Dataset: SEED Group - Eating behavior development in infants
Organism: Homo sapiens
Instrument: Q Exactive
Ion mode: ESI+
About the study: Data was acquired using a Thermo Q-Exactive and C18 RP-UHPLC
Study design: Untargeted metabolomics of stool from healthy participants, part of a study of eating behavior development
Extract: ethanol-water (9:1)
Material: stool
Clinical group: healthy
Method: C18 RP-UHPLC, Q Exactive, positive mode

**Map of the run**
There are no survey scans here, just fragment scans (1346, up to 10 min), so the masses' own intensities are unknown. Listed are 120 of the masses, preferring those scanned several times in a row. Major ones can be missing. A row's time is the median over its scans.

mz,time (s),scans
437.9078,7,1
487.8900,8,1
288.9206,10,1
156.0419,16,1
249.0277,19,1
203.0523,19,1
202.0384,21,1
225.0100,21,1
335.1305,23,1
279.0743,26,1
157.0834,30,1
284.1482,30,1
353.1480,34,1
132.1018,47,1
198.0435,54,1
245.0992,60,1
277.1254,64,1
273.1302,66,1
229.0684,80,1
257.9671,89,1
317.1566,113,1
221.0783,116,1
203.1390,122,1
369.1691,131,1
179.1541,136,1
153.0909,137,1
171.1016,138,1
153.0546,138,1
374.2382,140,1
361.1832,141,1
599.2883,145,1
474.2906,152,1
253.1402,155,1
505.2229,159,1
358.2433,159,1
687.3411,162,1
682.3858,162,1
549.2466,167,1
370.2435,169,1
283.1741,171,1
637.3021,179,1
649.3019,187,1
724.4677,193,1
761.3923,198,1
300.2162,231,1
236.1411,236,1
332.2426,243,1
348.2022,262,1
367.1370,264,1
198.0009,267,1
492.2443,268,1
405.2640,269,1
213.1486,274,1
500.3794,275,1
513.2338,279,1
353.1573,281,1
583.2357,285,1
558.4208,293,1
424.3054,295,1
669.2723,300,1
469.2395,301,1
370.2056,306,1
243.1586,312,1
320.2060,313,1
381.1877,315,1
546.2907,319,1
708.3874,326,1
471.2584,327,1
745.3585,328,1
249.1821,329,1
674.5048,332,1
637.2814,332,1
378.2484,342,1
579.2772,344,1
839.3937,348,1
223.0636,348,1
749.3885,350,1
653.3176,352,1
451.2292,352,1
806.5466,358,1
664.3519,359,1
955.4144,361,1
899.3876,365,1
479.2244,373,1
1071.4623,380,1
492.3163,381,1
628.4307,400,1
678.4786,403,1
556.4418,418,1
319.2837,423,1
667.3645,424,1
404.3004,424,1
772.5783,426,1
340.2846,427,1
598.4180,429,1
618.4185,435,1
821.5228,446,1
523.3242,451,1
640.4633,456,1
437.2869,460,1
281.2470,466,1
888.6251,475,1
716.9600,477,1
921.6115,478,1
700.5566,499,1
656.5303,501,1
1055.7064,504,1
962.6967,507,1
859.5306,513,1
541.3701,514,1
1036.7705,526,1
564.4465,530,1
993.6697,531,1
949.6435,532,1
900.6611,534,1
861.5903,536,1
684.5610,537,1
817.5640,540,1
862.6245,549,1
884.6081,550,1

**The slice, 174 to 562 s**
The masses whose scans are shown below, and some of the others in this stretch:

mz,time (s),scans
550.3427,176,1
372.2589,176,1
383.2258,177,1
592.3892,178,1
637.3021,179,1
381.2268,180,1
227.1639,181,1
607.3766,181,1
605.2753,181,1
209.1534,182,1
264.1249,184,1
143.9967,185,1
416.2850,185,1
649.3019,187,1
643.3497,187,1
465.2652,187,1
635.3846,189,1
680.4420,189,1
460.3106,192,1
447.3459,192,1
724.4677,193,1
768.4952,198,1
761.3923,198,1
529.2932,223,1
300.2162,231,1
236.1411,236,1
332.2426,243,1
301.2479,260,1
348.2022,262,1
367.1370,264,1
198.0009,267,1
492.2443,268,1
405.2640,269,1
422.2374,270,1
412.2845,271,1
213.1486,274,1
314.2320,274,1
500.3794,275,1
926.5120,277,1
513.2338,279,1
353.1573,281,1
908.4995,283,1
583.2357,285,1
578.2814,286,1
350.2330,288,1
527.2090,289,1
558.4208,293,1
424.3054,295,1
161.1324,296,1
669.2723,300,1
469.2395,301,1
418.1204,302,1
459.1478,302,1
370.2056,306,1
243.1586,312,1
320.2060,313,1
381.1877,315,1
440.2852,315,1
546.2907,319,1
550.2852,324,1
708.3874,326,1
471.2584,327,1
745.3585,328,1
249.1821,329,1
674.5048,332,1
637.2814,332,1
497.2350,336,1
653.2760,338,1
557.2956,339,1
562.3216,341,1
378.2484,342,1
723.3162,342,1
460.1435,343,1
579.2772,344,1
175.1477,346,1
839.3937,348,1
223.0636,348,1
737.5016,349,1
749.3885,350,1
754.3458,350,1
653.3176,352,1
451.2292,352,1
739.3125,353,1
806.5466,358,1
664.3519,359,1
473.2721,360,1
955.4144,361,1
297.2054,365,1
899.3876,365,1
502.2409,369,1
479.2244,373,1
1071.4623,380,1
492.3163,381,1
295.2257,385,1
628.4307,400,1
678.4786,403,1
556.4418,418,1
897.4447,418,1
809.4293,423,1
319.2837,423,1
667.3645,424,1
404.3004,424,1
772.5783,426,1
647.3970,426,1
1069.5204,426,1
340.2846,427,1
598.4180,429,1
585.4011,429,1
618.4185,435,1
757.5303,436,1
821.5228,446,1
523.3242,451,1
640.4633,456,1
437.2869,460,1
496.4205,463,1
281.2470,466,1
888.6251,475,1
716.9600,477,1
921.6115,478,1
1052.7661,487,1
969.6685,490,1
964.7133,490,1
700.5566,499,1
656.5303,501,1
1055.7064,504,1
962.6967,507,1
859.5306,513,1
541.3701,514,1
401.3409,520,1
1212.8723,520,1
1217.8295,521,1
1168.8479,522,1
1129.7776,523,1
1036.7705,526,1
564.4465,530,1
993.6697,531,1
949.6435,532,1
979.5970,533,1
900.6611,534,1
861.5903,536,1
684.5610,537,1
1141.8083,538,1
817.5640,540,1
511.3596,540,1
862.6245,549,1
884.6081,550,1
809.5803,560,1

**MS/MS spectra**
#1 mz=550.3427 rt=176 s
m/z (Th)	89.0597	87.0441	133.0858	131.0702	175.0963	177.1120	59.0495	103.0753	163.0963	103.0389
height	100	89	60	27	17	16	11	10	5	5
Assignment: Ion C23H52NO13+, likely [M+NH4]+ of C23H48O13; structure open.

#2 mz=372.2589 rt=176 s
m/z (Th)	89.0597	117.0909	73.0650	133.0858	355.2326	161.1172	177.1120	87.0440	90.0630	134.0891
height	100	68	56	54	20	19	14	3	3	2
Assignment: Neutral losses: NH3 to 355.2326. Likely CCOCCOCCOCCOCCOCCOCCOCCO (C16H34O8, [M+NH4]+).
Ranked candidates for C16H34O8 [M+NH4]+:
  0.73 CCOCCOCCOCCOCCOCCOCCOCCO
  0.27 not listed

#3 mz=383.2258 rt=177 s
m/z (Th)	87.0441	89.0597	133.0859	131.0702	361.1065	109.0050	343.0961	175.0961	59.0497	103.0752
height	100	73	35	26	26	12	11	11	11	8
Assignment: Ion C17H35O9+, likely [M+H]+ of C17H34O9; structure open.
Ranked candidates for C17H34O9 [M+H]+:
  0.13 COCCOCCOCCOCCOCCOCCOCCC(=O)OC
  0.06 2-methoxy-1,4,7,10,13,16,19,22-octaoxacyclotetracosane, COC1COCCOCCOCCOCCOCCOCCOCCO1
  0.81 not listed

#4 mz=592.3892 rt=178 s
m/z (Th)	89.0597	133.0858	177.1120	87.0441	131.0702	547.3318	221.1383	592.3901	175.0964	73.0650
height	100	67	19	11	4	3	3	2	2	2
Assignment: Ion C26H58NO13+, likely [M+NH4]+ of C26H54O13; structure open.
Ranked candidates for C26H54O13 [M+NH4]+:
  0.43 CCOCCOCCOCCOCCOCCOCCOCCOCCOCCOCCOCCOCCO
  0.05 OCCOCCOCCOCCOCCOCCCCOCCOCCOCCOCCOCCOCCO
  0.52 not listed

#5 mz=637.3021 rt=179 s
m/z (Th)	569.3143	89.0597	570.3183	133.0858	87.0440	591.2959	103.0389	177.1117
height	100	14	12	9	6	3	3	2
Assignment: Candidate ion formulas, none certain: C33H49O10S+, score 0.53. If right, neutral C33H48O10S, [M+H]+. If C33H49O10S+: assigned ions: 89.0597 C4H9O2+, 87.0440 C4H7O2+. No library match.

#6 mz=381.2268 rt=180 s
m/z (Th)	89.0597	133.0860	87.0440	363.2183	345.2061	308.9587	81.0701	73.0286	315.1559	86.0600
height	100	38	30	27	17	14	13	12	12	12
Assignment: Neutral losses: 2 H2O to 345.2061. Assigned ions: 345.2061 C21H29O4+, 87.0440 C4H7O2+. Tentative composition C21H33O6+.

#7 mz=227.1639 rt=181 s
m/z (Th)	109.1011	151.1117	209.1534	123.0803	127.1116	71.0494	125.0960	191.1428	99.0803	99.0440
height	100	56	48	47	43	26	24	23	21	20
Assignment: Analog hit: 7-methylidene-10-oxo-4-propan-2-ylundec-5-enoic acid | C=C(C=CC(CCC(=O)O)C(C)C)CCC(C)=O | [M+H]+ | delta -26.0157 | -C2H2. Formula C13H22O3, [M+H]+. Treat the relationship as a lead only.

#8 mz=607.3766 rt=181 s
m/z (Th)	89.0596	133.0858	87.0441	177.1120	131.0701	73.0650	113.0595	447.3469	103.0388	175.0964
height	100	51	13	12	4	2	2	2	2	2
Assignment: Small ions: 89.0596 C4H9O2+, 87.0441 C4H7O2+. Formula: undetermined. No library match.

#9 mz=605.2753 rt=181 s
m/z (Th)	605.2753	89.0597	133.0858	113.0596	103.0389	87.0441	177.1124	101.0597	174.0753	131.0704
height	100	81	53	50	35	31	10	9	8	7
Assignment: Candidate ion formulas, none certain: C23H45N2O16+, score 0.81. If C23H45N2O16+: peaks explained: 113.0596 C6H9O2+, 89.0597 C4H9O2+. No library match.

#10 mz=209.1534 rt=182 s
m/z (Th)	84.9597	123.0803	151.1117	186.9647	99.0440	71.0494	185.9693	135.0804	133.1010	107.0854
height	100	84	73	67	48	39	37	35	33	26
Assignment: Appears at about the same time as scan 7, and the two masses fit one molecule, C13H22O3, as [M+H]+ there and [M+H-H2O]+ here. The ion is then C13H21O2+.
Ranked candidates for C13H20O2 [M+H]+:
  0.10 CC(=O)C=CC12OC1(C)CCCC2(C)C
  0.05 CC(=O)C=CC1C(C)=CC(O)CC1(C)C
  0.85 not listed

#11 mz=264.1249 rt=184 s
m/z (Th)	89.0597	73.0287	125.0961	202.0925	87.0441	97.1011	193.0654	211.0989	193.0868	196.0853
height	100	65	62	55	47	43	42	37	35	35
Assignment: Tentative composition C11H22NO4S+. A better scan would help confirm this.

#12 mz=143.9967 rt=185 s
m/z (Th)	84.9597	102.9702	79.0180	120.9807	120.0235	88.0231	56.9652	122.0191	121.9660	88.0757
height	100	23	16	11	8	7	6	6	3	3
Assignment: Reads as inorganic or metal-containing ion.

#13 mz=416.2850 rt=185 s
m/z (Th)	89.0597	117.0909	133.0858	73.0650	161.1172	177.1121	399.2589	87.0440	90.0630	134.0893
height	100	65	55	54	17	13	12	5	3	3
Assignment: Neutral losses: NH3 to 399.2589. Assigned product ions: 399.2589 C18H39O9+, 177.1121 C8H17O4+, 161.1172 C8H17O3+, 117.0909 C6H13O2+, 89.0597 C4H9O2+, 73.0650 C4H9O+. Likely 3,6,9,12,15,18,21,24-octaoxahexacosan-1-ol, CCOCCOCCOCCOCCOCCOCCOCCOCCO (C18H38O9, [M+NH4]+).
Ranked candidates for C18H38O9 [M+NH4]+:
  0.74 3,6,9,12,15,18,21,24-octaoxahexacosan-1-ol, CCOCCOCCOCCOCCOCCOCCOCCOCCO
  0.26 not listed

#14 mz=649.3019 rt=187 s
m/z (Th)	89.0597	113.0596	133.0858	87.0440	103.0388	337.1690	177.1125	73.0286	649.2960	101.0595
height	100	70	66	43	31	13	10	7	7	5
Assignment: Small ions: 113.0596 C6H9O2+, 103.0388 C4H7O3+, 89.0597 C4H9O2+, 87.0440 C4H7O2+, 73.0286 C3H5O2+. Candidate ion formulas, none certain: C25H49N2O17+, score 0.15. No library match.

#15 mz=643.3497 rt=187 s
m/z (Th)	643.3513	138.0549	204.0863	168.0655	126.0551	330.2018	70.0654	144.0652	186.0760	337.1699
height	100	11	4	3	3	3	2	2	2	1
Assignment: Small ions: 168.0655 C8H10NO3+, 144.0652 C6H10NO3+, 138.0549 C7H8NO2+, 126.0551 C6H8NO2+, 70.0654 C4H8N+. Formula: undetermined. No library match.

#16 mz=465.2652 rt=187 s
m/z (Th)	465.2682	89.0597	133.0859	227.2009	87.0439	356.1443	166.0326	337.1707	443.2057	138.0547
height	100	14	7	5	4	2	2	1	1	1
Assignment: Ion C20H42NaO10+, likely [M+Na]+ of C20H42O10; structure open. This ion alone may not settle the call.

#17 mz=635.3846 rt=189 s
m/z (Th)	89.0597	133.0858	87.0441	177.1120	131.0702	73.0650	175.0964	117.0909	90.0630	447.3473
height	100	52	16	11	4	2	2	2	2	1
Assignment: Fragment formulas: 177.1120 C8H17O4+, 89.0597 C4H9O2+, 87.0441 C4H7O2+. Likely HO-PEG14-OH, OCCOCCOCCOCCOCCOCCOCCOCCOCCOCCOCCOCCOCCOCCO (C28H58O15, [M+H]+). Class: Organooxygen compounds.
Ranked candidates for C28H58O15 [M+H]+:
  0.83 HO-PEG14-OH, OCCOCCOCCOCCOCCOCCOCCOCCOCCOCCOCCOCCOCCOCCO
  0.17 not listed

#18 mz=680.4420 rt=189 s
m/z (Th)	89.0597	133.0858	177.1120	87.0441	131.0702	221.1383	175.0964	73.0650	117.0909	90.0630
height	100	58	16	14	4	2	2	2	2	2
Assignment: Peaks explained: 177.1120 C8H17O4+, 89.0597 C4H9O2+. Ion C30H66NO15+, likely [M+NH4]+ of C30H62O15; structure open.
Ranked candidates for C30H62O15 [M+NH4]+:
  0.43 CCOCCOCCOCCOCCOCCOCCOCCOCCOCCOCCOCCOCCOCCOCCO
  0.17 OCCOCCOCCOCCOCCOCCOCCCCOCCOCCOCCOCCOCCOCCOCCO
  0.40 not listed

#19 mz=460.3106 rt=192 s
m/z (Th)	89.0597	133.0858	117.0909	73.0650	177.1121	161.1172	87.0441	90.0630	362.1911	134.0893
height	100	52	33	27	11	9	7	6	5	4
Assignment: Elutes with scan 16, and the two masses fit one molecule, C20H42O10, as [M+Na]+ there and [M+NH4]+ here. Likely PEG-10EO, CCOCCOCCOCCOCCOCCOCCOCCOCCOCCO (C20H42O10, [M+NH4]+).
Ranked candidates for C20H42O10 [M+NH4]+:
  0.74 PEG-10EO, CCOCCOCCOCCOCCOCCOCCOCCOCCOCCO
  0.26 not listed

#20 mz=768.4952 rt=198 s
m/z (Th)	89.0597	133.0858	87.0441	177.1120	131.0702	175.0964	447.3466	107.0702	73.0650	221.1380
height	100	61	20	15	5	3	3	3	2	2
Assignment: Ion C34H74NO17+, likely [M+NH4]+ of C34H70O17; structure open.
Ranked candidates for C34H70O17 [M+NH4]+:
  0.07 CCC(CO)(COCCOCCOCCOCCOCCOCCOCCO)COCCOCCOCCOCCOCCOCCOCCO (in silico)
  0.04 CCC(COCCOCCOCCOCCO)(COCCOCCOCCOCCOCCO)COCCOCCOCCOCCOCCO (in silico)
  0.89 not listed

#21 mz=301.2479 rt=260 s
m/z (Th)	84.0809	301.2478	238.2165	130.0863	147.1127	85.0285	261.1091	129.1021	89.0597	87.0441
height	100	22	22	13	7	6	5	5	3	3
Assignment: Ion C16H33N2O3+, likely [M+H]+ of C16H32N2O3; structure open.

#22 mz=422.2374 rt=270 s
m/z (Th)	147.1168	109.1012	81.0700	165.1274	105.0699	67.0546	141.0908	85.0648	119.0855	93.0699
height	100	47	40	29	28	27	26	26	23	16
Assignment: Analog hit: 12:4+3O fatty acyl hexoside | O=C(O)CC1CCC(=O)C1CC=CCCOC1OC(CO)C(O)C(O)C1O | [M+NH4]+ | delta +16.0313 | +CH4. Formula C19H32O9, [M+NH4]+. The formula is firmer than the structure.

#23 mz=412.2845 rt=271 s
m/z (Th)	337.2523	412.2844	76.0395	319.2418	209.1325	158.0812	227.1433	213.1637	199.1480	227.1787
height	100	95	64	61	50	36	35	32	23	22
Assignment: Peaks explained: 337.2523 C24H33O+, 319.2418 C24H31+, 76.0395 C2H6NO2+. The ion is C26H38NO3+. Class: Steroids and steroid derivatives.

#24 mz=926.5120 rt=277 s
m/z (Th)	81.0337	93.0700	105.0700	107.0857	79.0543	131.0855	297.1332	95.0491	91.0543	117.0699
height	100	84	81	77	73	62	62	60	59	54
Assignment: The ion is C47H76NO17+.

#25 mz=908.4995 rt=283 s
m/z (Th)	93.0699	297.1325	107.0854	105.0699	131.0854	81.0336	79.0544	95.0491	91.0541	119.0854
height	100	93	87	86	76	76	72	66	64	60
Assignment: Tentative composition C47H74NO16+.

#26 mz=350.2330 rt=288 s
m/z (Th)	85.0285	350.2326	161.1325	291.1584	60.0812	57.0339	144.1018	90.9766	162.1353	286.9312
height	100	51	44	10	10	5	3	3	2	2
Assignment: The ion is C20H32NO4+.

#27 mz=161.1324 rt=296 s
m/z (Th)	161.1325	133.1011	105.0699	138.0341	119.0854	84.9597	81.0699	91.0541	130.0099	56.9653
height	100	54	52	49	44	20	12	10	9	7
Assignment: Fragments: 119.0854 C9H11+, 105.0699 C8H9+. The ion is C12H17+.
Ranked candidates for C12H18O [M+H-H2O]+:
  0.05 CC1(C)C2CC=C(C3(O)CC3)C1C2
  0.05 2-ethenyl-6-ethylidenebicyclo[2.2.2]octan-2-ol, C=CC1(O)CC2CCC1C(=CC)C2
  0.90 not listed

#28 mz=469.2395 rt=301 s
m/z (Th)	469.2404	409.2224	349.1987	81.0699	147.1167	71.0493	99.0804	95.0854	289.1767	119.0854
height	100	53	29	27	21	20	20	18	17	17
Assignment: Neutral losses: C6H12O6 to 289.1767. Tentative composition C22H38NaO9+. This ion alone may not settle the call.

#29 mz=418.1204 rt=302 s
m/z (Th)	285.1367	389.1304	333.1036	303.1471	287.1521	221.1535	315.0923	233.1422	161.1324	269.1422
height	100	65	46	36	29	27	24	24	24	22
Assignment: Small ions: 161.1324 C12H17+. Formula: undetermined. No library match.

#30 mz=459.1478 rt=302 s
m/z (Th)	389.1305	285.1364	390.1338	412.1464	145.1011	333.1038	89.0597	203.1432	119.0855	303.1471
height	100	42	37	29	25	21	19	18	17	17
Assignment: Small ions: 145.1011 C11H13+, 119.0855 C9H11+, 89.0597 C4H9O2+. Formula: undetermined. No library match.

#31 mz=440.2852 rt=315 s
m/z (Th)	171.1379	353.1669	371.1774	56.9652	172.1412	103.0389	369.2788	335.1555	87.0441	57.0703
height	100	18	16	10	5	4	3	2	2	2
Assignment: Ion C20H42NO9+, likely [M+NH4]+ of C20H38O9; structure open.
Ranked candidates for C20H38O9 [M+NH4]+:
  0.48 CCCCCCCC(=O)OCCOCCOCCOCCOCCOCC(=O)O
  0.14 CCCCC(CC)C(=O)OCCOCCOCCOCCOCCOCC(=O)O
  0.38 not listed

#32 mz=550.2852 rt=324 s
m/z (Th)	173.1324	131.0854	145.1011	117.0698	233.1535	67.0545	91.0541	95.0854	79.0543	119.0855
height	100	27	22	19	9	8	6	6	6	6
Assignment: Ion C25H44NO12+, likely [M+NH4]+ of C25H40O12; structure open.

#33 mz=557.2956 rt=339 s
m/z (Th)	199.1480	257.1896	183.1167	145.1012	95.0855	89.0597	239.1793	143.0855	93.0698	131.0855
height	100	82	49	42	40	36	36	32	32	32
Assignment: Ion C28H45O11+, likely [M+H]+ of C28H44O11; structure open.

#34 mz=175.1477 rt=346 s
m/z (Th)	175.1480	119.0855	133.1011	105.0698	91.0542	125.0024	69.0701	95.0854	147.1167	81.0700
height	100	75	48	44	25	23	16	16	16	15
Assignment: Assigned ions: 147.1167 C11H15+, 119.0855 C9H11+, 105.0698 C8H9+, 95.0854 C7H11+, 91.0542 C7H7+, 69.0701 C5H9+. The ion is C13H19+.

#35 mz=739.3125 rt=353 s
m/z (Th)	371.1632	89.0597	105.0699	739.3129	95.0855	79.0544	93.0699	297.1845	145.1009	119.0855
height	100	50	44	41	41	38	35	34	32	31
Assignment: Formula C31H47NO18 ([M+NH4]+), rings plus double bonds: 9. No structure assigned.

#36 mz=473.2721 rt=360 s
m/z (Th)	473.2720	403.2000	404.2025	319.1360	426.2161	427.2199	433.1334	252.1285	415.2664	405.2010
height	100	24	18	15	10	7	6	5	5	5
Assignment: The ion is C22H42NaO9+. A better scan would help confirm this.

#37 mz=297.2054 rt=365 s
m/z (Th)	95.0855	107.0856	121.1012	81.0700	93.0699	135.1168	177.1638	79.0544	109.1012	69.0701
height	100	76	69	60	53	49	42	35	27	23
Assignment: Peaks explained: 121.1012 C9H13+, 107.0856 C8H11+, 95.0855 C7H11+. Level 3: related to FA 20:3;O2, with -C3H6 (-42.0470 Da). So [M+H]+ of C17H28O4. The link is tentative.

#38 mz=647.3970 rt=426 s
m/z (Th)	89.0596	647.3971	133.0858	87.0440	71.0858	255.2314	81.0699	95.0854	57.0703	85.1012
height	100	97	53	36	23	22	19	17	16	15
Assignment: Ion C31H60NaO12+, likely [M+Na]+ of C31H60O12; structure open. This ion alone may not settle the call.

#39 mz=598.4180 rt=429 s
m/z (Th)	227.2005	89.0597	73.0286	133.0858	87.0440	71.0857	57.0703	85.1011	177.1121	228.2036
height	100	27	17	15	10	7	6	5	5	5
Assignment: Ion C29H60NO11+, likely [M+NH4]+ of C29H56O11; structure open.

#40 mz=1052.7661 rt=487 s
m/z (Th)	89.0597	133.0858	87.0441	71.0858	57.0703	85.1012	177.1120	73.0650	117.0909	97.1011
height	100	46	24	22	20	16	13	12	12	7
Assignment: Fragments: 89.0597 C4H9O2+, 87.0441 C4H7O2+. Tentatively CCCCCCCCCCCCCCCCOCCOCCOCCOCCOCCOCCOCCOCCOCCOCCOCCOCCOCCOCCOCCOCCOCCOCCO or a related isomer (C52H106O19, [M+NH4]+).

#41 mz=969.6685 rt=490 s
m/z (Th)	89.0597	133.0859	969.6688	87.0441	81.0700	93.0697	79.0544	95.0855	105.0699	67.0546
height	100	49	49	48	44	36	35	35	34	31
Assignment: Ion C48H98NaO17+, likely [M+Na]+ of C48H98O17; structure open. This ion alone may not settle the call.

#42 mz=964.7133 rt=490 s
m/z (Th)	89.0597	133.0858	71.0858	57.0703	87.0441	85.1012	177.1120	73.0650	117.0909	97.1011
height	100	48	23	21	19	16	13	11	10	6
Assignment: Elutes with scan 41, and together they fit one molecule, C48H98O17, as [M+Na]+ there and [M+NH4]+ here. So this ion is probably C48H102NO17+.

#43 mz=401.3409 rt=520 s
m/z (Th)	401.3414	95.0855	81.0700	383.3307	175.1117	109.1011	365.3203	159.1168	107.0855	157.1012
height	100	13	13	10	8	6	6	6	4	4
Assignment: Neutral losses: H2O (water) to 383.3307. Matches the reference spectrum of 7-Oxocholesterol. Formula C27H44O2, ion [M+H]+, structure CC(C)CCCC(C)C1CCC2C3C(=O)C=C4CC(O)CCC4(C)C3CCC12C.

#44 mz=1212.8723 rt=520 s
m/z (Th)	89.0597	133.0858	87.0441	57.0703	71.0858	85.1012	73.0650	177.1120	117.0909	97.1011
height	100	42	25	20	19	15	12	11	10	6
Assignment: Tentatively CCCCCCCCCCCCCCCCCCOCCOCCOCCOCCOCCOCCOCCOCCOCCOCCOCCOCCOCCOCCOCCOCCOCCOCCOCCOCCOCCO or a related isomer (C60H122O22, [M+NH4]+).
Ranked candidates for C60H122O22 [M+NH4]+:
  0.42 CCCCCCCCCCCCCCCCCCOCCOCCOCCOCCOCCOCCOCCOCCOCCOCCOCCOCCOCCOCCOCCOCCOCCOCCOCCOCCOCCO
  0.58 not listed

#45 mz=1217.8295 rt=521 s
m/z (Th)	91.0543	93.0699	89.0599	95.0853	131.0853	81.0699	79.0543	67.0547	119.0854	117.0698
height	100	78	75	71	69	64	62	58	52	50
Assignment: Elutes with scan 44, and the two masses fit one molecule, C60H122O22, as [M+NH4]+ there and [M+Na]+ here. That would make the ion C60H122NaO22+.

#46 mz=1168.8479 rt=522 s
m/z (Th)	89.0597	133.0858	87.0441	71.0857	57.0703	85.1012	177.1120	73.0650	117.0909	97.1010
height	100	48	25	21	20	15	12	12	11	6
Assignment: Tentatively CCCCCCCCCCCCCCCCCCOCCOCCOCCOCCOCCOCCOCCOCCOCCOCCOCCOCCOCCOCCOCCOCCOCCOCCOCCOCCO or a related isomer (C58H118O21, [M+NH4]+).

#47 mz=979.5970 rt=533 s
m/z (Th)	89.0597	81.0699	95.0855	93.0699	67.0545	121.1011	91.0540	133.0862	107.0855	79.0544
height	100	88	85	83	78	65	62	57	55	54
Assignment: Formula C48H86N2O18 ([M+H]+), rings plus double bonds: 7. No structure assigned.

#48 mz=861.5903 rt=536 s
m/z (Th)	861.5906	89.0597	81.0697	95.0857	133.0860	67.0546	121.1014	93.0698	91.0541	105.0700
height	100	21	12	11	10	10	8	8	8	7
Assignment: Ion C44H86NaO14+, likely [M+Na]+ of C44H86O14; structure open. This ion alone may not settle the call.

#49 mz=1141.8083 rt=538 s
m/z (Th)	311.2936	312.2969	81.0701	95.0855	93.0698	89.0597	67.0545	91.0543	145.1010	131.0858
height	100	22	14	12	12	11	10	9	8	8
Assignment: Small ions: 95.0855 C7H11+, 93.0698 C7H9+, 89.0597 C4H9O2+, 81.0701 C6H9+, 67.0545 C5H7+. Formula: undetermined. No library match.

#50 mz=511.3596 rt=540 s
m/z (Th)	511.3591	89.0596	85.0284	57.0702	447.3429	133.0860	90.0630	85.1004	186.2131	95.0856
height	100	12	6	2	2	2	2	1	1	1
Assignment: Neutral losses: CH2O2 + H2O to 447.3429. Tentative composition C27H52NaO7+. This ion alone may not settle the call.

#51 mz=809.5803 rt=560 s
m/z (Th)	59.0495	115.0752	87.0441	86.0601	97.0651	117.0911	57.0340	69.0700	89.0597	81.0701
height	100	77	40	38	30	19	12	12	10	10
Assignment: Small ions: 115.0752 C6H11O2+, 97.0651 C6H9O+, 87.0441 C4H7O2+, 86.0601 C4H8NO+, 59.0495 C3H7O+. Formula: undetermined. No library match.

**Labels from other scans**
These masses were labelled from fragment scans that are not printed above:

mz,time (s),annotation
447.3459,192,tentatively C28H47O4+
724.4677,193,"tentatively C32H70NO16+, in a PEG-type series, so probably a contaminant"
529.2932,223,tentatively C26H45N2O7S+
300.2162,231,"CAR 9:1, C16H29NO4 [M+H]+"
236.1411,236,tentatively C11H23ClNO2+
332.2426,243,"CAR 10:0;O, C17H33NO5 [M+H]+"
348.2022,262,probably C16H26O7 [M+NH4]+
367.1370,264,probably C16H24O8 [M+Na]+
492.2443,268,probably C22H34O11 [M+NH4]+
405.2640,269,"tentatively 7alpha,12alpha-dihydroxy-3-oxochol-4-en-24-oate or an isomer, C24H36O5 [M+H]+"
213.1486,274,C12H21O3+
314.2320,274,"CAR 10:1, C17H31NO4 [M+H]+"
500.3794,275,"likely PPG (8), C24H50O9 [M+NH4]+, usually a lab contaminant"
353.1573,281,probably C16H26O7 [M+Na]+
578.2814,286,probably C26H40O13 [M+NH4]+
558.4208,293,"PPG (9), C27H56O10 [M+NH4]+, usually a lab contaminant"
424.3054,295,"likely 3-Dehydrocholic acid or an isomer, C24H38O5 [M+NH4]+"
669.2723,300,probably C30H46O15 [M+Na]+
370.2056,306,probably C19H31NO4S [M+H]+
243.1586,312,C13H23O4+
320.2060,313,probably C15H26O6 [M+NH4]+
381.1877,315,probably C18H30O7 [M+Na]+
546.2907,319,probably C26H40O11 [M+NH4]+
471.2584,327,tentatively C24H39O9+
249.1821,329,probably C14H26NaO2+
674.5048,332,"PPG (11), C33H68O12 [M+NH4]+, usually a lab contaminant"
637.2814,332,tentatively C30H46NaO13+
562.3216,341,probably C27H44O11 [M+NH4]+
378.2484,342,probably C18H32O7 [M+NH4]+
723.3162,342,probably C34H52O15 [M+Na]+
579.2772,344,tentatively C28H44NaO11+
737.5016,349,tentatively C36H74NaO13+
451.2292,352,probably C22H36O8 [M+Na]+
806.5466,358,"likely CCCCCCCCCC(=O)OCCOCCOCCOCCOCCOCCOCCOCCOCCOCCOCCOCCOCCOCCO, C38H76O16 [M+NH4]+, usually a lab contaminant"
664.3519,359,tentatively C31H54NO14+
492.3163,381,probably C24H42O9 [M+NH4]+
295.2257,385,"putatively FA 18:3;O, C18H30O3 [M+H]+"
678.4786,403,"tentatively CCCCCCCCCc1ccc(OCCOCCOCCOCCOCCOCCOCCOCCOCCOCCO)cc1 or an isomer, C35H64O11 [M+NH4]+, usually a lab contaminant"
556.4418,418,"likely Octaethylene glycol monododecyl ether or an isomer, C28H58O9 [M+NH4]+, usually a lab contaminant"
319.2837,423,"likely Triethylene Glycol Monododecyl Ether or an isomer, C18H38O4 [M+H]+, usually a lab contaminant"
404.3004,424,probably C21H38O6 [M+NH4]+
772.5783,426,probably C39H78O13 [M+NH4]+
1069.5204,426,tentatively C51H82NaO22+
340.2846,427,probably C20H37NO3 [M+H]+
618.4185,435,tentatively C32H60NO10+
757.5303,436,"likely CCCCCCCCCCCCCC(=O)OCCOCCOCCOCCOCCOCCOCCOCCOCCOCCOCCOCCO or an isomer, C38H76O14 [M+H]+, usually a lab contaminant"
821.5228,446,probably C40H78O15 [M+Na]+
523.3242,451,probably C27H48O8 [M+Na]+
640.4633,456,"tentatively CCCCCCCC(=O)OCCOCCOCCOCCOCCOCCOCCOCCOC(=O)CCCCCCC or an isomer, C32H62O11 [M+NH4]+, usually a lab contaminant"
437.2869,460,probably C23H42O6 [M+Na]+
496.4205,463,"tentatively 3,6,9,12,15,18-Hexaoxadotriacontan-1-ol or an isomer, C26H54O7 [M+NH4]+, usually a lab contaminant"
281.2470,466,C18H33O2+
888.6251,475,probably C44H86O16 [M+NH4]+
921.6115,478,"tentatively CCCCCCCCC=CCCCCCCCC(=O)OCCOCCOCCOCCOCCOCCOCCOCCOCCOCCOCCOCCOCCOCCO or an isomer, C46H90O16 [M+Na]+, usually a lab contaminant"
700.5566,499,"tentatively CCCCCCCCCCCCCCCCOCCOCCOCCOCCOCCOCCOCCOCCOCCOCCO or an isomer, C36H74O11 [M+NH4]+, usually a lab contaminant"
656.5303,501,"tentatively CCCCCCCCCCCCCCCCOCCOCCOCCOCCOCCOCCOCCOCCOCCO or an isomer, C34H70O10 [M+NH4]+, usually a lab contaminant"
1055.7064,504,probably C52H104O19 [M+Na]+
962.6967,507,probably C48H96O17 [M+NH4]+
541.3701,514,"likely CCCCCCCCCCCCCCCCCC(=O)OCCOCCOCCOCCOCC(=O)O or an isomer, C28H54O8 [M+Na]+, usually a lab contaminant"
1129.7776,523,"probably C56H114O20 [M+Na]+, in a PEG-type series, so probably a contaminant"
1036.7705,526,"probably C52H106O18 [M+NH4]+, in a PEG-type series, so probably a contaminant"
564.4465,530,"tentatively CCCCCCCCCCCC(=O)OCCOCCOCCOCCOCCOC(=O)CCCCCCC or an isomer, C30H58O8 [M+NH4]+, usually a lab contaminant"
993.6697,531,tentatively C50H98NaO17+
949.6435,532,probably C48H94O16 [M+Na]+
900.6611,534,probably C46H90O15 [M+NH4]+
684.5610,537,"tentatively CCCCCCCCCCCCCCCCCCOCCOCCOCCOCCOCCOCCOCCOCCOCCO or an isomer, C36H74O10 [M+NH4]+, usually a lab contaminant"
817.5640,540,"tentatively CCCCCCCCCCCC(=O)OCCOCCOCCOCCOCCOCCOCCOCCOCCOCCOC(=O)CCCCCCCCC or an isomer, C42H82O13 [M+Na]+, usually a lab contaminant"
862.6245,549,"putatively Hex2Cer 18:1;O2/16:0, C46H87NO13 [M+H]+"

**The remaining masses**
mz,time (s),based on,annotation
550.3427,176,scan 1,"probably C23H48O13 [M+NH4]+, in a PEG-type series, so probably a contaminant"
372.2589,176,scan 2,"likely CCOCCOCCOCCOCCOCCOCCOCCO, C16H34O8 [M+NH4]+, usually a lab contaminant"
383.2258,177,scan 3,probably C17H34O9 [M+H]+
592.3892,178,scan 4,"probably C26H54O13 [M+NH4]+, in a PEG-type series, so probably a contaminant"
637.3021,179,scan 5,no label
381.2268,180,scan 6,tentatively C21H33O6+
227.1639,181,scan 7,probably C13H22O3 [M+H]+
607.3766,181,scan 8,no label
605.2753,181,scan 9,no label
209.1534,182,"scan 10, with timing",probably [M+H-H2O]+ of the molecule that gives 227.1639 (C13H22O3)
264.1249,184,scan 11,tentatively C11H22NO4S+
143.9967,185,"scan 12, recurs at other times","probably an inorganic or metal-containing ion (perhaps background, or a peak's tail)"
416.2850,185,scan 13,"likely 3,6,9,12,15,18,21,24-octaoxahexacosan-1-ol, C18H38O9 [M+NH4]+, usually a lab contaminant"
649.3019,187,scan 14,no label
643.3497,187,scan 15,no label
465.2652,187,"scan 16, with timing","probably [M+Na]+ of the molecule that gives 460.3106 (likely PEG-10EO), usually a lab contaminant"
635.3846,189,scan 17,"likely HO-PEG14-OH, C28H58O15 [M+H]+, usually a lab contaminant"
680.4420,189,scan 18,"probably C30H62O15 [M+NH4]+, in a PEG-type series, so probably a contaminant"
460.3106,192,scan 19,"likely PEG-10EO, C20H42O10 [M+NH4]+, usually a lab contaminant"
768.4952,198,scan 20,"probably C34H70O17 [M+NH4]+, in a PEG-type series, so probably a contaminant"
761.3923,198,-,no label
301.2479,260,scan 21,probably C16H32N2O3 [M+H]+
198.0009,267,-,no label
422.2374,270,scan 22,probably C19H32O9 [M+NH4]+
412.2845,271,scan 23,C26H38NO3+
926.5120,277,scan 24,C47H76NO17+
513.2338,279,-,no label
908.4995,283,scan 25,tentatively C47H74NO16+
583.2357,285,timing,probably [M+Na]+ of the molecule that gives 578.2814 (C26H40O13)
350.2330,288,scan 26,C20H32NO4+
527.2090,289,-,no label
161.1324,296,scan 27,C12H17+
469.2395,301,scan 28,tentatively C22H38NaO9+
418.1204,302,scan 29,no label
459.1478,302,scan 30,no label
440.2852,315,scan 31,probably C20H38O9 [M+NH4]+
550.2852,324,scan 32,probably C25H40O12 [M+NH4]+
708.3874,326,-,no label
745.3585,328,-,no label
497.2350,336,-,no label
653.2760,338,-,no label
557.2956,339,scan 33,probably C28H44O11 [M+H]+
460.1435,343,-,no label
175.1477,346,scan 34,C13H19+
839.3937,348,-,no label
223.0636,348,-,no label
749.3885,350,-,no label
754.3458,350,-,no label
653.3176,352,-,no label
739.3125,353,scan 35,probably C31H47NO18 [M+NH4]+
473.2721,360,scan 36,probably C22H42NaO9+
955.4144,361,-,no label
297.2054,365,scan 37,probably C17H28O4 [M+H]+
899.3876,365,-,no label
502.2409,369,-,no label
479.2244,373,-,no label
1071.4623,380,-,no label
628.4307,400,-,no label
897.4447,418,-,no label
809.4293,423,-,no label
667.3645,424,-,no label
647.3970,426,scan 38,probably C31H60O12 [M+Na]+
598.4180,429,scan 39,probably C29H56O11 [M+NH4]+
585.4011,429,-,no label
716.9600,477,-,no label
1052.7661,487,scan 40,"tentatively CCCCCCCCCCCCCCCCOCCOCCOCCOCCOCCOCCOCCOCCOCCOCCOCCOCCOCCOCCOCCOCCOCCOCCO or an isomer, C52H106O19 [M+NH4]+, usually a lab contaminant"
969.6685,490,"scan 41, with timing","probably [M+Na]+ of the molecule that gives 964.7133 (C48H98O17), in a PEG-type series, so probably a contaminant"
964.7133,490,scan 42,"probably C48H98O17 [M+NH4]+, in a PEG-type series, so probably a contaminant"
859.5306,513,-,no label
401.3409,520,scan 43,"putatively 7-Oxocholesterol, C27H44O2 [M+H]+"
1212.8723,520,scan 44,"tentatively CCCCCCCCCCCCCCCCCCOCCOCCOCCOCCOCCOCCOCCOCCOCCOCCOCCOCCOCCOCCOCCOCCOCCOCCOCCOCCOCCO or an isomer, C60H122O22 [M+NH4]+, usually a lab contaminant"
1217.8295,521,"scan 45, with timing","probably [M+Na]+ of the molecule that gives 1212.8723 (C60H122O22), usually a lab contaminant"
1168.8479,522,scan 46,"tentatively CCCCCCCCCCCCCCCCCCOCCOCCOCCOCCOCCOCCOCCOCCOCCOCCOCCOCCOCCOCCOCCOCCOCCOCCOCCOCCO or an isomer, C58H118O21 [M+NH4]+, usually a lab contaminant"
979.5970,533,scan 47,probably C48H86N2O18 [M+H]+
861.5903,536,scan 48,probably C44H86O14 [M+Na]+
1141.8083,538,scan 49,no label
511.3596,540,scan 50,tentatively C27H52NaO7+
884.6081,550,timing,probably [M+Na]+ of the molecule that gives 862.6245 (putatively Hex2Cer 18:1;O2/16:0)
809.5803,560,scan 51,no label

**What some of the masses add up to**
- At 181 s, 2 masses probably come from one molecule, C13H22O3: 227.1639 [M+H]+ and 209.1534 [M+H-H2O]+.
- At 192 s, 2 masses probably come from one molecule, likely PEG-10EO (C20H42O10), usually a lab contaminant: 460.3106 [M+NH4]+ and 465.2652 [M+Na]+.
- At 286 s, 2 masses probably come from one molecule, C26H40O13: 578.2814 [M+NH4]+ and 583.2357 [M+Na]+.
- At 490 s, 2 masses probably come from one molecule, C48H98O17, in a PEG-type series, so probably a contaminant: 964.7133 [M+NH4]+ and 969.6685 [M+Na]+.
- At 520 s, 2 masses probably come from one molecule, tentatively CCCCCCCCCCCCCCCCCCOCCOCCOCCOCCOCCOCCOCCOCCOCCOCCOCCOCCOCCOCCOCCOCCOCCOCCOCCOCCOCCO or an isomer (C60H122O22), usually a lab contaminant: 1212.8723 [M+NH4]+ and 1217.8295 [M+Na]+.
- At 549 s, 2 masses probably come from one molecule, putatively Hex2Cer 18:1;O2/16:0 (C46H87NO13): 862.6245 [M+H]+ and 884.6081 [M+Na]+.